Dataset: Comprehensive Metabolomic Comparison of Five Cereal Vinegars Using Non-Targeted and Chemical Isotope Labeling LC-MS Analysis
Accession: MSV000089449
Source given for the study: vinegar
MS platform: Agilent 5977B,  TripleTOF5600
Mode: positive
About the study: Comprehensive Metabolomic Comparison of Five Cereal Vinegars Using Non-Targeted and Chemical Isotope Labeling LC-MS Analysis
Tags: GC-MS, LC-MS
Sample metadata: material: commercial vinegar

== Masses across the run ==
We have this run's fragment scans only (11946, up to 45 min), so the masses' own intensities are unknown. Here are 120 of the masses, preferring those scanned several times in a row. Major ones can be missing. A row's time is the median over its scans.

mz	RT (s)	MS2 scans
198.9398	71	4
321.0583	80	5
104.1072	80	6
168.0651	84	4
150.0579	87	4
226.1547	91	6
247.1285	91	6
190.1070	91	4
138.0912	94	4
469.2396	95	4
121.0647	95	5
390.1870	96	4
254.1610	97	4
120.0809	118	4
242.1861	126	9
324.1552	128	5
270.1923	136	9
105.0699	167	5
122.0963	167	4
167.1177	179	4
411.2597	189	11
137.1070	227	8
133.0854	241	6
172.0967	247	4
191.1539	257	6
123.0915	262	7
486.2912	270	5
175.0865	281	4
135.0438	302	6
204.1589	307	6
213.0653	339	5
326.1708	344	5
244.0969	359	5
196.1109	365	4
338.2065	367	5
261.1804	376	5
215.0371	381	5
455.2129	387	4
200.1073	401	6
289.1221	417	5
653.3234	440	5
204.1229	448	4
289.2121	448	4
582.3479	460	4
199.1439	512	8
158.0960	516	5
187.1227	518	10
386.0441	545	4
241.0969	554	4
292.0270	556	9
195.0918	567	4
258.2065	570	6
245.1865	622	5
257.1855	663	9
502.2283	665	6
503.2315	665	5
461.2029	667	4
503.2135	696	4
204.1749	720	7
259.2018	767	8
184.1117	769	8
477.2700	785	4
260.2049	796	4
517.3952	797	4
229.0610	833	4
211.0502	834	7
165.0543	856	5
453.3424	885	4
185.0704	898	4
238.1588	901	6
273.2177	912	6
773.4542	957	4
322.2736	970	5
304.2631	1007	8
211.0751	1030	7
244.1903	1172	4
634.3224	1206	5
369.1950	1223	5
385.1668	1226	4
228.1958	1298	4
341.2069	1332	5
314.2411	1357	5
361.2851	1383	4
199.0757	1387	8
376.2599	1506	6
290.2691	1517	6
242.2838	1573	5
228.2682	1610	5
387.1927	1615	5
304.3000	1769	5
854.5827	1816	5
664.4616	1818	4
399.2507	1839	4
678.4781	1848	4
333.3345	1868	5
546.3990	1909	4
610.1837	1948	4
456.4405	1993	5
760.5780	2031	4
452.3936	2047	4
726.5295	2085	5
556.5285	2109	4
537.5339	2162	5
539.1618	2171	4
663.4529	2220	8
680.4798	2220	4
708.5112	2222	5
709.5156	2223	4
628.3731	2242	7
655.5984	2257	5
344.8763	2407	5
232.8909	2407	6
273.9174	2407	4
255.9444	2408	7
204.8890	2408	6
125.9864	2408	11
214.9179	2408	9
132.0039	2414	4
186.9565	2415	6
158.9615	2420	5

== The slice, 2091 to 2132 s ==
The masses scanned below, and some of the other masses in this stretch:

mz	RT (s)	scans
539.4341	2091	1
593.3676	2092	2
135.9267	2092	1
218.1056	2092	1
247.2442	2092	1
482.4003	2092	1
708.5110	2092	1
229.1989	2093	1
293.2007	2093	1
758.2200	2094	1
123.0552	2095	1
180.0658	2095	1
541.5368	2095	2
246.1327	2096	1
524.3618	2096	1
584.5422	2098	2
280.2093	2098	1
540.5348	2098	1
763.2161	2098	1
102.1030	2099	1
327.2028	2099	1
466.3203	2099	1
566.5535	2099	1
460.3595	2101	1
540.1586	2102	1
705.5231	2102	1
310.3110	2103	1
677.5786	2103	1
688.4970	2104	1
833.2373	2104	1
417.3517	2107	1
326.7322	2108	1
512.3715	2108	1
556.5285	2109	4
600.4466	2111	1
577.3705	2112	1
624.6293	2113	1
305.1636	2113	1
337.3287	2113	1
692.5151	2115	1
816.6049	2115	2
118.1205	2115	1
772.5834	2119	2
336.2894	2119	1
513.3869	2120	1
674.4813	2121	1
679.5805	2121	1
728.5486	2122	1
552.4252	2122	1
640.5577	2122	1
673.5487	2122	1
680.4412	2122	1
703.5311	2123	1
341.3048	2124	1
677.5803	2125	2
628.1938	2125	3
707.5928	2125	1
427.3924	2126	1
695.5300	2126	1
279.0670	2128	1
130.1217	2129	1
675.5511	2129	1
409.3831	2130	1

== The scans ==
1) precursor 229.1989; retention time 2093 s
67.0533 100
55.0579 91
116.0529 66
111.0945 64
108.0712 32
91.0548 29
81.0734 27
Ion formula probably C13H26NO2+. The selected precursor is its M+1 isotope peak.

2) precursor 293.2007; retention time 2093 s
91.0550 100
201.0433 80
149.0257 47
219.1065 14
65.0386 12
Fragments with one fitting formula: 91.0550 C7H7+, 65.0386 C5H5+. Possible markers: 91.0550 (benzyl or tropylium). No confident formula. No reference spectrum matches.

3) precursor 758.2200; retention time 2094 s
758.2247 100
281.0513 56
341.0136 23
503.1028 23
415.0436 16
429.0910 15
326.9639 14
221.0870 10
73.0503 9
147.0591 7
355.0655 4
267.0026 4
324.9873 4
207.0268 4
Likely siloxane background ion.

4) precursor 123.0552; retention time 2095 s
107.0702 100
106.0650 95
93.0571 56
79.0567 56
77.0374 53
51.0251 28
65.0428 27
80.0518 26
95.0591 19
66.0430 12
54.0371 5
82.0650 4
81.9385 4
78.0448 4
C6H7N2O+; most likely C6H6N2O as [M+H]+. No structure assigned. Much of the strong signal is not assigned to this ion.

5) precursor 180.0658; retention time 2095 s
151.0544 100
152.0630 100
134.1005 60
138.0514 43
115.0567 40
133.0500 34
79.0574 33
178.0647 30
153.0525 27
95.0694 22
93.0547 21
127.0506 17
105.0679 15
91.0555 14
Fragments with one fitting formula: 91.0555 C7H7+. No confident formula. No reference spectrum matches.

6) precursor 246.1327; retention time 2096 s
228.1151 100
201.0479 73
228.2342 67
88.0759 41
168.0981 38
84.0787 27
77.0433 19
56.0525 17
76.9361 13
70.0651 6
Fragments with one fitting formula: 88.0759 C4H10NO+, 70.0651 C4H8N+. No confident formula. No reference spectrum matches.

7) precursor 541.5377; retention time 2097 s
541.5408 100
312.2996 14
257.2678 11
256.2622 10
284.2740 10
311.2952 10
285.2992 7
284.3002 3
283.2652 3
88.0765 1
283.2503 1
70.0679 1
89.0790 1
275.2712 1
Composition C34H70NO3+; not identified further. The selected precursor is its M+1 isotope peak.

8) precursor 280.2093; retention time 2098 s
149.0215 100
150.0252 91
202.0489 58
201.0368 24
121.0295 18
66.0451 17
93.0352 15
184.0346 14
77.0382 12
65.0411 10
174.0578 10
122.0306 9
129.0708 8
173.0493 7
Fragments with one fitting formula: 77.0382 C6H5+. No confident formula. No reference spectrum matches.

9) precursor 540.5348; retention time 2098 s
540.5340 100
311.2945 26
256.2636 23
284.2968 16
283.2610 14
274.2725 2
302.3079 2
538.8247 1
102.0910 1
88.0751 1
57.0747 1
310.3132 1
Composition C34H70NO3+; not identified further.
Fragment ions: 102.0910 C5H12NO+; 256.2636 C16H34NO+; 284.2968 C18H38NO+; 302.3079 C18H40NO2+; 311.2945 C20H39O2+; 540.5340 precursor

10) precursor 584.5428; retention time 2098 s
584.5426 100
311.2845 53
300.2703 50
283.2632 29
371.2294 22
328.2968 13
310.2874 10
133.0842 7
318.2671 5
Tentative formulas, best first: C39H70NO2+ 0.20. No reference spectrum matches.

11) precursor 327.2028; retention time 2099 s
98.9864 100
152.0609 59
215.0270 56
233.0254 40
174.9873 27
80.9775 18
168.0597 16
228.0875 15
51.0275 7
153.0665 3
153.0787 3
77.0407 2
Ion formula probably C14H31O8+. The call may need more than this one scan. Much of the strong signal is not assigned to this ion.

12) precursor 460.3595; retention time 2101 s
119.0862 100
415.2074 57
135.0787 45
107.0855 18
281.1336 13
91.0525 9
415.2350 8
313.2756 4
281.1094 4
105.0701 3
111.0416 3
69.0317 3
Fragments with one fitting formula: 119.0862 C9H11+, 107.0855 C8H11+. No confident formula. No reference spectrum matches.

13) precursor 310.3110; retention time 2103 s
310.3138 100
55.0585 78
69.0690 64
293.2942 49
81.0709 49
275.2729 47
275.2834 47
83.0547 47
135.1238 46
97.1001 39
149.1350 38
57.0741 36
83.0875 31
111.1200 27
Ion formula probably C20H40NO+. Much of the strong signal is not assigned to this ion.

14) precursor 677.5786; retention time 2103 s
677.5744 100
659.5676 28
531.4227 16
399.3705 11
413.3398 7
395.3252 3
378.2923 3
Ion formula probably C39H78N2NaO5+. Another ion of the same compound would help confirm this.
Fragment ions: 399.3705 C25H48N2Na+; 413.3398 C23H45N2O4+; 659.5676 C39H76N2NaO4+ (H2O lost); 677.5744 precursor

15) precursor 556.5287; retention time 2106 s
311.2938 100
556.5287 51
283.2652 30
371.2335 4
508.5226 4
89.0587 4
Ion formula probably C34H70NO4+.
Fragment ions: 283.2652 C18H35O2+; 311.2938 C20H39O2+; 556.5287 precursor

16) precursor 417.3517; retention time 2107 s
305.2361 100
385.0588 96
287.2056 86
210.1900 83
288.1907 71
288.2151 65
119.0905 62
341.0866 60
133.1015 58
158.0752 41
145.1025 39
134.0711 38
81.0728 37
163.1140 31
Fragments with one fitting formula: 145.1025 C11H13+, 134.0711 C7H8N3+, 133.1015 C10H13+. No confident formula. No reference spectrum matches.

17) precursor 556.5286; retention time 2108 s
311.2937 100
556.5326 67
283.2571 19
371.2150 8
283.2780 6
Likely FAHFA 34:0, CCCCCCCCCCCCCCCC(=O)OC(CCCCCCCCC)CCCCCCCC(=O)O or a close isomer (C34H66O4, [M+NH4]+).
Fragment ions: 311.2937 C20H39O2+; 556.5326 precursor

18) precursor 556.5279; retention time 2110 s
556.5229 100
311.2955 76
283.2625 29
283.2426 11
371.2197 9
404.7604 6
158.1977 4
Tentative formulas, best first: C34H70NO4+ 0.65. Under C34H70NO4+: fragments: 311.2955 C20H39O2+, 283.2625 C18H35O2+, 283.2426 C21H31+. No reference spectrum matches.

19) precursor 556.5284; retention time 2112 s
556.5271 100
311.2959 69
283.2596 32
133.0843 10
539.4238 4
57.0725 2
C34H70NO4+; most likely C34H66O4 as [M+NH4]+. No structure assigned. Likely class: Fatty Acyls.
Fragment ions: 311.2959 C20H39O2+; 556.5271 precursor
Possible structures for C34H66O4 [M+NH4]+ (probability): 3-tetradecanoyloxybutyl hexadecanoate, CCCCCCCCCCCCCCCC(=O)OCCC(C)OC(=O)CCCCCCCCCCCCC (0.05); 1-O-pentadecan-7-yl 4-O-pentadecan-8-yl butanedioate, CCCCCCCCC(CCCCCC)OC(=O)CCC(=O)OC(CCCCCCC)CCCCCCC (0.05); 1-dodecanoyloxydecyl dodecanoate, CCCCCCCCCCCC(=O)OC(CCCCCCCCC)OC(=O)CCCCCCCCCCC (0.04); 2-hexadecanoyloxyethyl hexadecanoate, CCCCCCCCCCCCCCCC(=O)OCCOC(=O)CCCCCCCCCCCCCCC (0.04); dioctan-2-yl octadecanedioate, CCCCCCC(C)OC(=O)CCCCCCCCCCCCCCCCC(=O)OC(C)CCCCCC (0.04); none of these (0.78)

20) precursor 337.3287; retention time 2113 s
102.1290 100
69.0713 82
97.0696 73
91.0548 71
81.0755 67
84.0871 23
Fragments with one fitting formula: 102.1290 C6H16N+, 91.0548 C7H7+. Possible markers: 91.0548 (benzyl or tropylium). No confident formula. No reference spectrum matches.

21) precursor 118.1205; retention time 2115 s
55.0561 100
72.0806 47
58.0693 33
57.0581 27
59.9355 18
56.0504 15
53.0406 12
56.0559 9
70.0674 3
Fragments with one fitting formula: 72.0806 C4H10N+. No confident formula. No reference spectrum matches.

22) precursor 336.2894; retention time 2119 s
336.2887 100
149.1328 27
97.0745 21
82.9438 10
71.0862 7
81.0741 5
Composition C21H38NO2+; not identified further.

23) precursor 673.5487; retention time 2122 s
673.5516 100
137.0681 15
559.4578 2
[M+Na]+ of C39H74N2O5; a weak lead is CCCCCCCCC=CCCCCCCCC(=O)OC(CCCCCCCC)CCCCCCC(=O)NC(CCCN)C(=O)O or something close to it. Likely class: Carboxylic acids and derivatives. Another ion of the same compound would help confirm this.
Fragment ions: 137.0681 C5H10N2NaO+; 673.5516 precursor

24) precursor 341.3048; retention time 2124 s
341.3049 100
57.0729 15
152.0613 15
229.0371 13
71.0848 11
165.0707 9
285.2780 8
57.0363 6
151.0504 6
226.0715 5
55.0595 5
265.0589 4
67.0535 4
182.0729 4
Composition C21H41O3+; not identified further.

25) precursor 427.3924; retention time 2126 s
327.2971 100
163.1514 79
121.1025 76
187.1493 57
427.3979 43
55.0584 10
Composition C30H51O+; not identified further. This scan alone may not settle the call.

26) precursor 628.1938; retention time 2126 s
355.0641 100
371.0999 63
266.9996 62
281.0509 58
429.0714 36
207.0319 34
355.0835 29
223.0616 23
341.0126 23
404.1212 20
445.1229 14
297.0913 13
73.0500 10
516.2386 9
Likely siloxane background ion.

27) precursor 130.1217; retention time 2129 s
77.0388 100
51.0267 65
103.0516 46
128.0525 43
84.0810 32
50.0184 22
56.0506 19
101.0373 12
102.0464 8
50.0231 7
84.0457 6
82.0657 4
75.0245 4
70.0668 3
Ion formula probably C7H16NO+. The call may need more than this one scan.

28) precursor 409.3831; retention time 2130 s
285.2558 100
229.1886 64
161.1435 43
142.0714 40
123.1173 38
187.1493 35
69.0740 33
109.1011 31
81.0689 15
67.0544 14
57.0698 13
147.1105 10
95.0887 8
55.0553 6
Fragments with one fitting formula: 123.1173 C9H15+, 109.1011 C8H13+, 67.0544 C5H7+, 57.0698 C4H9+, 55.0553 C4H7+. No confident formula. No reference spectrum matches.

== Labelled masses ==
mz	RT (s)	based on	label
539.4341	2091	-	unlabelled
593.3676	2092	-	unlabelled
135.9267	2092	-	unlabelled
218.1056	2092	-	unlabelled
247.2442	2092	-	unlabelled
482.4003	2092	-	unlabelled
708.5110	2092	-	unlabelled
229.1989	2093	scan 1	perhaps an isotope peak of C13H26NO2+
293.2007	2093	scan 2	unlabelled
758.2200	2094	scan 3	probably a siloxane background ion
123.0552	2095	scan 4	probably C6H6N2O [M+H]+ (the spectrum may be mixed)
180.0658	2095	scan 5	unlabelled
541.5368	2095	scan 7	perhaps an isotope peak of C34H70NO3+
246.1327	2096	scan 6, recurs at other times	unlabelled (perhaps background, or a peak's tail)
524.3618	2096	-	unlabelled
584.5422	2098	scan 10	unlabelled
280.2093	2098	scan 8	unlabelled
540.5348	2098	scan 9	C34H70NO3+
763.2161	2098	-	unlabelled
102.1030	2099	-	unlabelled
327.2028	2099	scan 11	tentatively C14H31O8+ (the spectrum may be mixed)
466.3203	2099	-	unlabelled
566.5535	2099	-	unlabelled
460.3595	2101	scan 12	unlabelled
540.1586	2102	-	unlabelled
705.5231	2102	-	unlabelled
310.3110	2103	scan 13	tentatively C20H40NO+ (the spectrum may be mixed)
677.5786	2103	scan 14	tentatively C39H78N2NaO5+
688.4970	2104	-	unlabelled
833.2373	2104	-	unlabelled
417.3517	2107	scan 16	unlabelled
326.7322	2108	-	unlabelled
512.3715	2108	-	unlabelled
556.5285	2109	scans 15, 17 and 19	likely FAHFA 34:0 or an isomer, C34H66O4 [M+NH4]+
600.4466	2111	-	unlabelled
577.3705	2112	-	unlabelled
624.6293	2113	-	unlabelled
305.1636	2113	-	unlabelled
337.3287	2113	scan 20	unlabelled
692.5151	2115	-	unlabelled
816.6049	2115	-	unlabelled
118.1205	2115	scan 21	unlabelled
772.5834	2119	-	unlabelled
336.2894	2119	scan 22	probably C21H38NO2+
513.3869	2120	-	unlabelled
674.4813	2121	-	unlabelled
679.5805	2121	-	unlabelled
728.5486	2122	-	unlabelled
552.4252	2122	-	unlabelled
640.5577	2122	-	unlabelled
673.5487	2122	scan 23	tentatively CCCCCCCCC=CCCCCCCCC(=O)OC(CCCCCCCC)CCCCCCC(=O)NC(CCCN)C(=O)O or an isomer, C39H74N2O5 [M+Na]+
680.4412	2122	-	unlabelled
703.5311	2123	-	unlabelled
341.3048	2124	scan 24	probably C21H41O3+
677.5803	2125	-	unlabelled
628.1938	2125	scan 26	probably a siloxane background ion
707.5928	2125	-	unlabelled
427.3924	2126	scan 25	probably C30H51O+
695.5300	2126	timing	probably [M+2Na-H]+ of the molecule that gives 673.5487 (C39H74N2O5)
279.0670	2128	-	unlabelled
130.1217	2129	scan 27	tentatively C7H16NO+
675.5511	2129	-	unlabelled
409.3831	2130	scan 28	unlabelled

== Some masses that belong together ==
- At 2122 s, 2 masses probably come from one molecule, tentatively CCCCCCCCC=CCCCCCCCC(=O)OC(CCCCCCCC)CCCCCCC(=O)NC(CCCN)C(=O)O or an isomer (C39H74N2O5): 673.5487 [M+Na]+ and 695.5300 [M+2Na-H]+.